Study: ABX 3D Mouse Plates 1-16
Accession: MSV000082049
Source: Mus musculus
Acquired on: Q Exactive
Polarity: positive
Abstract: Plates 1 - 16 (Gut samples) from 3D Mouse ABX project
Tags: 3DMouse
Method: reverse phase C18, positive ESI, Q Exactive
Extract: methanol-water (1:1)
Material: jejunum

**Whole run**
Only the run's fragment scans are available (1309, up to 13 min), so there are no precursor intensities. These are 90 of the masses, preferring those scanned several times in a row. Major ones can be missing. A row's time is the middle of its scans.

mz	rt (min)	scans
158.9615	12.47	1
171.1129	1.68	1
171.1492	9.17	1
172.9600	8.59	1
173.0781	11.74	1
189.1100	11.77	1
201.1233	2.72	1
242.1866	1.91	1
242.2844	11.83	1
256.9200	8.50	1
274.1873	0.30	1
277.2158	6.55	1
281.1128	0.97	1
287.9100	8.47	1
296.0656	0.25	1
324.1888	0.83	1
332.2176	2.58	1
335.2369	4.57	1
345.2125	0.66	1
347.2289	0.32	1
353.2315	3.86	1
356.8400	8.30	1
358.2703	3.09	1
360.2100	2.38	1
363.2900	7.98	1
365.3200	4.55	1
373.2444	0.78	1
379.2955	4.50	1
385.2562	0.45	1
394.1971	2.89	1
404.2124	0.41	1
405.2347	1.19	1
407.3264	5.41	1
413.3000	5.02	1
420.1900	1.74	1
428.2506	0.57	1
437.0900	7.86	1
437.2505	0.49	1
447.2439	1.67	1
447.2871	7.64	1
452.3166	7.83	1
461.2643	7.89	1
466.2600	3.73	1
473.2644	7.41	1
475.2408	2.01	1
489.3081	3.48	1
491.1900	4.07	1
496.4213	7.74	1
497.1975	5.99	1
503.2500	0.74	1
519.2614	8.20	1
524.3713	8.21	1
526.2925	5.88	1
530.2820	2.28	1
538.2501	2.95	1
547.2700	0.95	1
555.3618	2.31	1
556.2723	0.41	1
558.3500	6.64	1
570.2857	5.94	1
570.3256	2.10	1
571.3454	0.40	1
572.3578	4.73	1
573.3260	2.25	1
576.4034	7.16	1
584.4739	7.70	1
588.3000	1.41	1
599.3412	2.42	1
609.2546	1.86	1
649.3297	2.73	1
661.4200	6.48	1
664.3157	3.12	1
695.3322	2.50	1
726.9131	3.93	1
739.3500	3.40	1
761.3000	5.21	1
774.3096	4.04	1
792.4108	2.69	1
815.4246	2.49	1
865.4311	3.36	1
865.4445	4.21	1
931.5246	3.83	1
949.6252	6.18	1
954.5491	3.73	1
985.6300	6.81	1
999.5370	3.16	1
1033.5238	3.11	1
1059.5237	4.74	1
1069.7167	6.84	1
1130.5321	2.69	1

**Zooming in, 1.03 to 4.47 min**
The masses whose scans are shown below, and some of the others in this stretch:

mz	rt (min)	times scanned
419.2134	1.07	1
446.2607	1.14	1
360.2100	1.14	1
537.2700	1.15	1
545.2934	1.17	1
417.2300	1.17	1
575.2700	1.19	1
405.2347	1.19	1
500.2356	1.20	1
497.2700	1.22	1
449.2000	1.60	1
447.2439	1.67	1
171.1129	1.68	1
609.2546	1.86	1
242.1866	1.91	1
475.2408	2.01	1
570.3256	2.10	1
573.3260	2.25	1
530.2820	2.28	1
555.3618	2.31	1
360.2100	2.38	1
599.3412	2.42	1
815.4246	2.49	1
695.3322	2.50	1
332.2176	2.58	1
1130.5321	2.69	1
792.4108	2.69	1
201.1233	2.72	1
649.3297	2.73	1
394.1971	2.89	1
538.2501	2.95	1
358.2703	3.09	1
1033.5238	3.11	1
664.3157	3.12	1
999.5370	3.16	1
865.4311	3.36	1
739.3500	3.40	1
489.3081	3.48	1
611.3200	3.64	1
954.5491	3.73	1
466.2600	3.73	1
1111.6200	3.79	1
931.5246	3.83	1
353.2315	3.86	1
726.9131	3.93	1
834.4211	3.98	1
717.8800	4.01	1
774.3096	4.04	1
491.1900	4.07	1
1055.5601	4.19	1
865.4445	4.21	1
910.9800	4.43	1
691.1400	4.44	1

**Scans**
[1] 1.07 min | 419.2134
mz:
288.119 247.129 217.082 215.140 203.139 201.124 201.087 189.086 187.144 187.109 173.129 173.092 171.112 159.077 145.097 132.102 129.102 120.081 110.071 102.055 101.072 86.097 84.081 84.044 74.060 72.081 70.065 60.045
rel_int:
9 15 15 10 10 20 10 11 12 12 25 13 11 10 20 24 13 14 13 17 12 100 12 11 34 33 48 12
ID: C17H31N4O8+; most likely C17H30N4O8 as [M+H]+. No structure assigned.
Peaks: 60.045 C2H6NO+; 70.065 C4H8N+; 72.081 C4H10N+; 74.060 C3H8NO+; 84.044 C4H6NO+; 84.081 C5H10N+; 86.097 C5H12N+; 101.072 C4H9N2O+; 102.055 C4H8NO2+; 110.071 C5H8N3+; 120.081 C8H10N+; 132.102 C6H14NO2+; 145.097 C6H13N2O2+; 159.077 C6H11N2O3+; 171.112 C8H15N2O2+; 173.092 C7H13N2O3+; 173.129 C8H17N2O2+; 187.109 C8H15N2O3+; 187.144 C9H19N2O2+; 189.086 C7H13N2O4+; 201.087 C8H13N2O4+; 201.124 C9H17N2O3+; 203.139 C9H19N2O3+; 215.140 C10H19N2O3+; 217.082 C8H13N2O5+; 247.129 C10H19N2O5+; 288.119 C11H18N3O6+

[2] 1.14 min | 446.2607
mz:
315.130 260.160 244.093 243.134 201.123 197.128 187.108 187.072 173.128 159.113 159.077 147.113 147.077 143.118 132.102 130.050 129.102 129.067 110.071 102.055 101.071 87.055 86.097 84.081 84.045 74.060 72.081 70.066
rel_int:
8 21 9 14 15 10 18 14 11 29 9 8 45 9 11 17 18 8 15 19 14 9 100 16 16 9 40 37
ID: C19H36N5O7+; most likely C19H35N5O7 as [M+H]+. No structure assigned. A better scan would help confirm this.
Structure candidates for C19H35N5O7 [M+H]+, most likely first: 0.09 CC(C)CC(NC(=O)C(CO)NC(=O)C(CCC(N)=O)NC(=O)C(N)C(C)C)C(=O)O (in silico); 0.05 CCC(C)C(NC(=O)C(CO)NC(=O)C(CCC(N)=O)NC(=O)C(N)C(C)C)C(=O)O (in silico); 0.86 something else
Peaks: 70.066 C4H8N+; 72.081 C4H10N+; 74.060 C3H8NO+; 84.045 C4H6NO+; 84.081 C5H10N+; 86.097 C5H12N+; 87.055 C3H7N2O+; 101.071 C4H9N2O+; 102.055 C4H8NO2+; 110.071 C5H8N3+; 129.067 C5H9N2O2+; 130.050 C5H8NO3+; 132.102 C6H14NO2+; 143.118 C7H15N2O+; 147.077 C5H11N2O3+; 147.113 C6H15N2O2+; 159.077 C6H11N2O3+; 159.113 C7H15N2O2+; 173.128 C8H17N2O2+; 187.072 C7H11N2O4+; 187.108 C8H15N2O3+; 197.128 C10H17N2O2+; 201.123 C9H17N2O3+; 243.134 C11H19N2O4+; 244.093 C9H14N3O5+; 260.160 C11H22N3O4+; 315.130 C12H19N4O6+

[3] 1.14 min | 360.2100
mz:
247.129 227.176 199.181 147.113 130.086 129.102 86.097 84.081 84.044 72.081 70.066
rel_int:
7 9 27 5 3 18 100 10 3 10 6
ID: By mass alone: 86.097 C5H12N+, 84.081 C5H10N+, 72.081 C4H10N+, 70.066 C4H8N+. Candidate ion formulas, none certain: C20H30N3OS+, score 0.18.

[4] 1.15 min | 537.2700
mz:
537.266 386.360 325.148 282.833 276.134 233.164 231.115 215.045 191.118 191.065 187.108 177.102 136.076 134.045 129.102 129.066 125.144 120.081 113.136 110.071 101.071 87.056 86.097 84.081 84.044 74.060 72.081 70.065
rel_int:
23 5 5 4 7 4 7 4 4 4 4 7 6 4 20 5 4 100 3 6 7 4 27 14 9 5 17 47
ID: By mass alone: 129.066 C5H9N2O2+, 120.081 C8H10N+, 110.071 C5H8N3+, 101.071 C4H9N2O+, 86.097 C5H12N+, 84.081 C5H10N+, 84.044 C4H6NO+, 72.081 C4H10N+, 70.065 C4H8N+.

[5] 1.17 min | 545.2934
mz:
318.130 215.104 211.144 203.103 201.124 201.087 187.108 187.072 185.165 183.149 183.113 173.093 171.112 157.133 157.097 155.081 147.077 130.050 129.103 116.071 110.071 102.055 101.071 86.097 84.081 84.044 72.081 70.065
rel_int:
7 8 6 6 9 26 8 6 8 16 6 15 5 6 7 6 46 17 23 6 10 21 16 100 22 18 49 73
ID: C23H41N6O9+; most likely C23H40N6O9 as [M+H]+. No structure assigned. Class: Polypeptides. A better scan would help confirm this.
Peaks: 70.065 C4H8N+; 72.081 C4H10N+; 84.044 C4H6NO+; 84.081 C5H10N+; 86.097 C5H12N+; 101.071 C4H9N2O+; 102.055 C4H8NO2+; 110.071 C5H8N3+; 116.071 C5H10NO2+; 130.050 C5H8NO3+; 147.077 C5H11N2O3+; 155.081 C7H11N2O2+; 157.097 C7H13N2O2+; 157.133 C8H17N2O+; 171.112 C8H15N2O2+; 173.093 C7H13N2O3+; 183.113 C9H15N2O2+; 183.149 C10H19N2O+; 185.165 C10H21N2O+; 187.072 C7H11N2O4+; 187.108 C8H15N2O3+; 201.087 C8H13N2O4+; 201.124 C9H17N2O3+; 203.103 C8H15N2O4+; 211.144 C11H19N2O2+; 215.104 C10H11N6+; 318.130 C12H20N3O7+

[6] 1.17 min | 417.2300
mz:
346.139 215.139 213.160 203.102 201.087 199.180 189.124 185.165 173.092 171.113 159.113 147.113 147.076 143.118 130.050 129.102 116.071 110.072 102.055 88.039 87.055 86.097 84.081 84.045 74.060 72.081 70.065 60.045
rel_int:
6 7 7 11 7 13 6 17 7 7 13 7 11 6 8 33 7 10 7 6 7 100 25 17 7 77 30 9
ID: By mass alone: 173.092 C7H13N2O3+, 171.113 C8H15N2O2+, 147.113 C6H15N2O2+, 147.076 C5H11N2O3+, 143.118 C7H15N2O+, 130.050 C5H8NO3+, 116.071 C5H10NO2+, 110.072 C5H8N3+, 102.055 C4H8NO2+, 88.039 C3H6NO2+, 87.055 C3H7N2O+, 86.097 C5H12N+, 84.081 C5H10N+, 84.045 C4H6NO+, 74.060 C3H8NO+, 72.081 C4H10N+, 70.065 C4H8N+, 60.045 C2H6NO+.

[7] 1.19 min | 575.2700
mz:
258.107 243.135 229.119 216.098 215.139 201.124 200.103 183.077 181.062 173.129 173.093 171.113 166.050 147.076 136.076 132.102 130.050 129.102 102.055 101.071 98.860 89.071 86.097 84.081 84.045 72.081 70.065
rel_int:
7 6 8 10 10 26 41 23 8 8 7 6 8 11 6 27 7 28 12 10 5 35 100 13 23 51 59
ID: By mass alone: 147.076 C5H11N2O3+, 136.076 C8H10NO+, 132.102 C6H14NO2+, 130.050 C5H8NO3+, 102.055 C4H8NO2+, 101.071 C4H9N2O+, 89.071 C3H9N2O+, 86.097 C5H12N+, 84.081 C5H10N+, 84.045 C4H6NO+, 72.081 C4H10N+, 70.065 C4H8N+.

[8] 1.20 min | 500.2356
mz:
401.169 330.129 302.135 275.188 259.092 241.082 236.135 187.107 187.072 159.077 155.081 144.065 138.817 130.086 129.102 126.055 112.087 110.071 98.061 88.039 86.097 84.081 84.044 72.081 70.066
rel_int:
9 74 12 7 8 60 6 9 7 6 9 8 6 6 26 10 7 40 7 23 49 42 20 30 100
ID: Tentative composition C21H34N5O9+. Another ion of the same compound would help confirm this.
Peaks: 70.066 C4H8N+; 72.081 C4H10N+; 84.044 C4H6NO+; 84.081 C5H10N+; 86.097 C5H12N+; 88.039 C3H6NO2+; 98.061 C5H8NO+; 110.071 C5H8N3+; 112.087 C5H10N3+; 126.055 C6H8NO2+; 130.086 C6H12NO2+; 155.081 C7H11N2O2+; 159.077 C6H11N2O3+; 187.072 C7H11N2O4+; 187.107 C8H15N2O3+; 236.135 C7H18N5O4+; 241.082 C10H13N2O5+; 259.092 C10H15N2O6+; 302.135 C12H20N3O6+; 330.129 C13H20N3O7+

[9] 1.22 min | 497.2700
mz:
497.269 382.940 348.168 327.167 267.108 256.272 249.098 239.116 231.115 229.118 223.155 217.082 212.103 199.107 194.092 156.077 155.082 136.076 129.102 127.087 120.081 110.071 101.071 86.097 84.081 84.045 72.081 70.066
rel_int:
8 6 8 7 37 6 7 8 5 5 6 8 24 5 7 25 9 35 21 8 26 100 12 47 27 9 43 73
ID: By mass alone: 156.077 C6H10N3O2+, 155.082 C7H11N2O2+, 136.076 C8H10NO+, 127.087 C6H11N2O+, 120.081 C8H10N+, 110.071 C5H8N3+, 101.071 C4H9N2O+, 86.097 C5H12N+, 84.081 C5H10N+, 84.045 C4H6NO+, 72.081 C4H10N+, 70.066 C4H8N+.

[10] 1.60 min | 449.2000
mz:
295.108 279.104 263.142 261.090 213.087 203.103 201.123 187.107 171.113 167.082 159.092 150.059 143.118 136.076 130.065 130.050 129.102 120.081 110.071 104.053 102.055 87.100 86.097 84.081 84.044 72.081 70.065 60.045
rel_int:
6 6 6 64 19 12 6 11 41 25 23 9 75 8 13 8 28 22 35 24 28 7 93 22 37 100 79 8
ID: C19H30N4NaO7+; most likely C19H30N4O7 as [M+Na]+. No structure assigned. A better scan would help confirm this.
Peaks: 60.045 C2H6NO+; 70.065 C4H8N+; 72.081 C4H10N+; 84.044 C4H6NO+; 84.081 C5H10N+; 86.097 C5H12N+; 102.055 C4H8NO2+; 110.071 C5H8N3+; 120.081 C8H10N+; 130.050 C5H8NO3+; 130.065 C9H8N+; 136.076 C8H10NO+; 143.118 C7H15N2O+; 159.092 C10H11N2+; 167.082 C8H11N2O2+; 171.113 C8H15N2O2+; 187.107 C8H15N2O3+; 201.123 C9H17N2O3+; 203.103 C8H15N2O4+; 213.087 C9H13N2O4+; 263.142 C17H20NaO+; 295.108 C17H15N2O3+

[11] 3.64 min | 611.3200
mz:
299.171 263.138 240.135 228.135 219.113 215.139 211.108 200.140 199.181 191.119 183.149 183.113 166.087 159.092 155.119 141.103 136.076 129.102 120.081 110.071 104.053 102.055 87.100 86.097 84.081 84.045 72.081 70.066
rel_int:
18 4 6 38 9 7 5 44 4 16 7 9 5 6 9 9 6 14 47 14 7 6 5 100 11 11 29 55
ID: By mass alone: 159.092 C10H11N2+, 155.119 C8H15N2O+, 141.103 C7H13N2O+, 136.076 C8H10NO+, 120.081 C8H10N+, 110.071 C5H8N3+, 102.055 C4H8NO2+, 86.097 C5H12N+, 84.081 C5H10N+, 84.045 C4H6NO+, 72.081 C4H10N+, 70.066 C4H8N+.

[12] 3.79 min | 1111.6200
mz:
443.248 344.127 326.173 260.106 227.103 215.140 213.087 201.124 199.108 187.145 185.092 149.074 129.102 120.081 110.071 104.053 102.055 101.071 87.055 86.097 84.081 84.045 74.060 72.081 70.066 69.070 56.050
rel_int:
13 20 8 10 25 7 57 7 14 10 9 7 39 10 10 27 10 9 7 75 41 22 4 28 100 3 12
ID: By mass alone: 120.081 C8H10N+, 110.071 C5H8N3+, 102.055 C4H8NO2+, 101.071 C4H9N2O+, 87.055 C3H7N2O+, 86.097 C5H12N+, 84.081 C5H10N+, 84.045 C4H6NO+, 72.081 C4H10N+, 70.066 C4H8N+, 56.050 C3H6N+.

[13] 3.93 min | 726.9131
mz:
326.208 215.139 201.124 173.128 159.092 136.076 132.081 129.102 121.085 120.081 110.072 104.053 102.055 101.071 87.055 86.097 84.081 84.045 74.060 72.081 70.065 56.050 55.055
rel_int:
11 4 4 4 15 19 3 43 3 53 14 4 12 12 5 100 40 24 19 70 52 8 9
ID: By mass alone: 159.092 C10H11N2+, 136.076 C8H10NO+, 120.081 C8H10N+, 110.072 C5H8N3+, 102.055 C4H8NO2+, 101.071 C4H9N2O+, 86.097 C5H12N+, 84.081 C5H10N+, 84.045 C4H6NO+, 74.060 C3H8NO+, 72.081 C4H10N+, 70.065 C4H8N+, 56.050 C3H6N+, 55.055 C4H7+.

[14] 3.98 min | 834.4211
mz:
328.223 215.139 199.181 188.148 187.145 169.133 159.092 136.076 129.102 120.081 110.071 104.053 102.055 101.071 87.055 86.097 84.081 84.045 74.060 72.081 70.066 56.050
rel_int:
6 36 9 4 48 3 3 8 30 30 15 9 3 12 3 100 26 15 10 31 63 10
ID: By mass alone: 136.076 C8H10NO+, 120.081 C8H10N+, 110.071 C5H8N3+, 101.071 C4H9N2O+, 86.097 C5H12N+, 84.081 C5H10N+, 84.045 C4H6NO+, 74.060 C3H8NO+, 72.081 C4H10N+, 70.066 C4H8N+, 56.050 C3H6N+.

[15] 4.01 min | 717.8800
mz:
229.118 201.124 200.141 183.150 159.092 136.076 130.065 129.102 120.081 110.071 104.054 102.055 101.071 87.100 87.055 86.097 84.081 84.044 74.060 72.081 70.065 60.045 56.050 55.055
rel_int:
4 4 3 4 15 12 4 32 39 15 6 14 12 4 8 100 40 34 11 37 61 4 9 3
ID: By mass alone: 159.092 C10H11N2+, 120.081 C8H10N+, 110.071 C5H8N3+, 102.055 C4H8NO2+, 101.071 C4H9N2O+, 87.055 C3H7N2O+, 86.097 C5H12N+, 84.081 C5H10N+, 84.044 C4H6NO+, 74.060 C3H8NO+, 72.081 C4H10N+, 70.065 C4H8N+, 56.050 C3H6N+.

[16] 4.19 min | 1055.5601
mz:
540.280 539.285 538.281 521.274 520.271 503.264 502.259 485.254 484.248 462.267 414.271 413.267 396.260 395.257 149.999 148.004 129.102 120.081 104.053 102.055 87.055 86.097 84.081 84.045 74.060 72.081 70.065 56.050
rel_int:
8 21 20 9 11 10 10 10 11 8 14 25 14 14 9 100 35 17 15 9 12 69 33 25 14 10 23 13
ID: By mass alone: 120.081 C8H10N+, 102.055 C4H8NO2+, 87.055 C3H7N2O+, 86.097 C5H12N+, 84.081 C5H10N+, 84.045 C4H6NO+, 74.060 C3H8NO+, 72.081 C4H10N+, 70.065 C4H8N+, 56.050 C3H6N+.

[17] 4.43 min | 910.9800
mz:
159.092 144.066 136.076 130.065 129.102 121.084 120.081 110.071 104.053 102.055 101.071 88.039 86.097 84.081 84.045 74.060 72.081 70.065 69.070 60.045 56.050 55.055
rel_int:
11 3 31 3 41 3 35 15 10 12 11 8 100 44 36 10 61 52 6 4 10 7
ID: By mass alone: 159.092 C10H11N2+, 136.076 C8H10NO+, 120.081 C8H10N+, 110.071 C5H8N3+, 102.055 C4H8NO2+, 101.071 C4H9N2O+, 88.039 C3H6NO2+, 86.097 C5H12N+, 84.081 C5H10N+, 84.045 C4H6NO+, 74.060 C3H8NO+, 72.081 C4H10N+, 70.065 C4H8N+, 69.070 C5H9+, 56.050 C3H6N+, 55.055 C4H7+.

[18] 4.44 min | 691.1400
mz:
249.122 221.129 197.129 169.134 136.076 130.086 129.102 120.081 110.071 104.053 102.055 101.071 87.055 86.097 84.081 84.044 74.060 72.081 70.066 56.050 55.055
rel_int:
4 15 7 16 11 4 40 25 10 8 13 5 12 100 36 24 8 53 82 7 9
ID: By mass alone: 169.134 C9H17N2O+, 120.081 C8H10N+, 110.071 C5H8N3+, 102.055 C4H8NO2+, 87.055 C3H7N2O+, 86.097 C5H12N+, 84.081 C5H10N+, 84.044 C4H6NO+, 74.060 C3H8NO+, 72.081 C4H10N+, 70.066 C4H8N+, 56.050 C3H6N+, 55.055 C4H7+.

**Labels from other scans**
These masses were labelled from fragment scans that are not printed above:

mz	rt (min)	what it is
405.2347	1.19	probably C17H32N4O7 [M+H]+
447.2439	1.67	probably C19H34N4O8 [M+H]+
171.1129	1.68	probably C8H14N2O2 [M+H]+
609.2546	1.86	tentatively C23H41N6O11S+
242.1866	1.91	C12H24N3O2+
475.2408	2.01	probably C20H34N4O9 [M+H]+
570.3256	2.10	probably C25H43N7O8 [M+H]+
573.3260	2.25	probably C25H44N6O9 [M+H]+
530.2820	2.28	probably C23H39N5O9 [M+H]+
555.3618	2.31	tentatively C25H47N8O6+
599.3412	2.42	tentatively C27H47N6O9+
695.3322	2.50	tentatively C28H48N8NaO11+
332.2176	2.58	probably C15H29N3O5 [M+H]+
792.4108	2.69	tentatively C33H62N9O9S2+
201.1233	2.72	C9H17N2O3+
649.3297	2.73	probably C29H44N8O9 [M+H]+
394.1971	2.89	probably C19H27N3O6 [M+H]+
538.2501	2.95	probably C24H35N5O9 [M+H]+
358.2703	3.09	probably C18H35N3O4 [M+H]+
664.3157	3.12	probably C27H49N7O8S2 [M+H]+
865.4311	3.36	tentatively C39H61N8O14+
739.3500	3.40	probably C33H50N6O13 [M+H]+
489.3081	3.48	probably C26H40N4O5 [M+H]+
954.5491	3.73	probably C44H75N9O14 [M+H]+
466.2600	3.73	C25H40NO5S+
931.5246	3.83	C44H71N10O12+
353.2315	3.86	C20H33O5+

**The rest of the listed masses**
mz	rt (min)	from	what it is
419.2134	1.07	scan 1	probably C17H30N4O8 [M+H]+
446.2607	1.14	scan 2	probably C19H35N5O7 [M+H]+
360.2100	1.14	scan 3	unlabelled
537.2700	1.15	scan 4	unlabelled
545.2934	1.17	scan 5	probably C23H40N6O9 [M+H]+
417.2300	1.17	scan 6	unlabelled
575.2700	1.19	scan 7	unlabelled
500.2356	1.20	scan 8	tentatively C21H34N5O9+
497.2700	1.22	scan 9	unlabelled
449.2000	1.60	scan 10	probably C19H30N4O7 [M+Na]+
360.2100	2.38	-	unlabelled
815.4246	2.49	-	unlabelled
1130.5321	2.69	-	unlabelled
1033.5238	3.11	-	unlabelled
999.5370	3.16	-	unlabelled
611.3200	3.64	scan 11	unlabelled
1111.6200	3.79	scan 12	unlabelled
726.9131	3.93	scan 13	unlabelled
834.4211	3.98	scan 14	unlabelled
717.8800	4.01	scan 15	unlabelled
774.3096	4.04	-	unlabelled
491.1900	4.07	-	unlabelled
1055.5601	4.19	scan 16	unlabelled
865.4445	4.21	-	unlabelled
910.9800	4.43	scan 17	unlabelled
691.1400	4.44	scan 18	unlabelled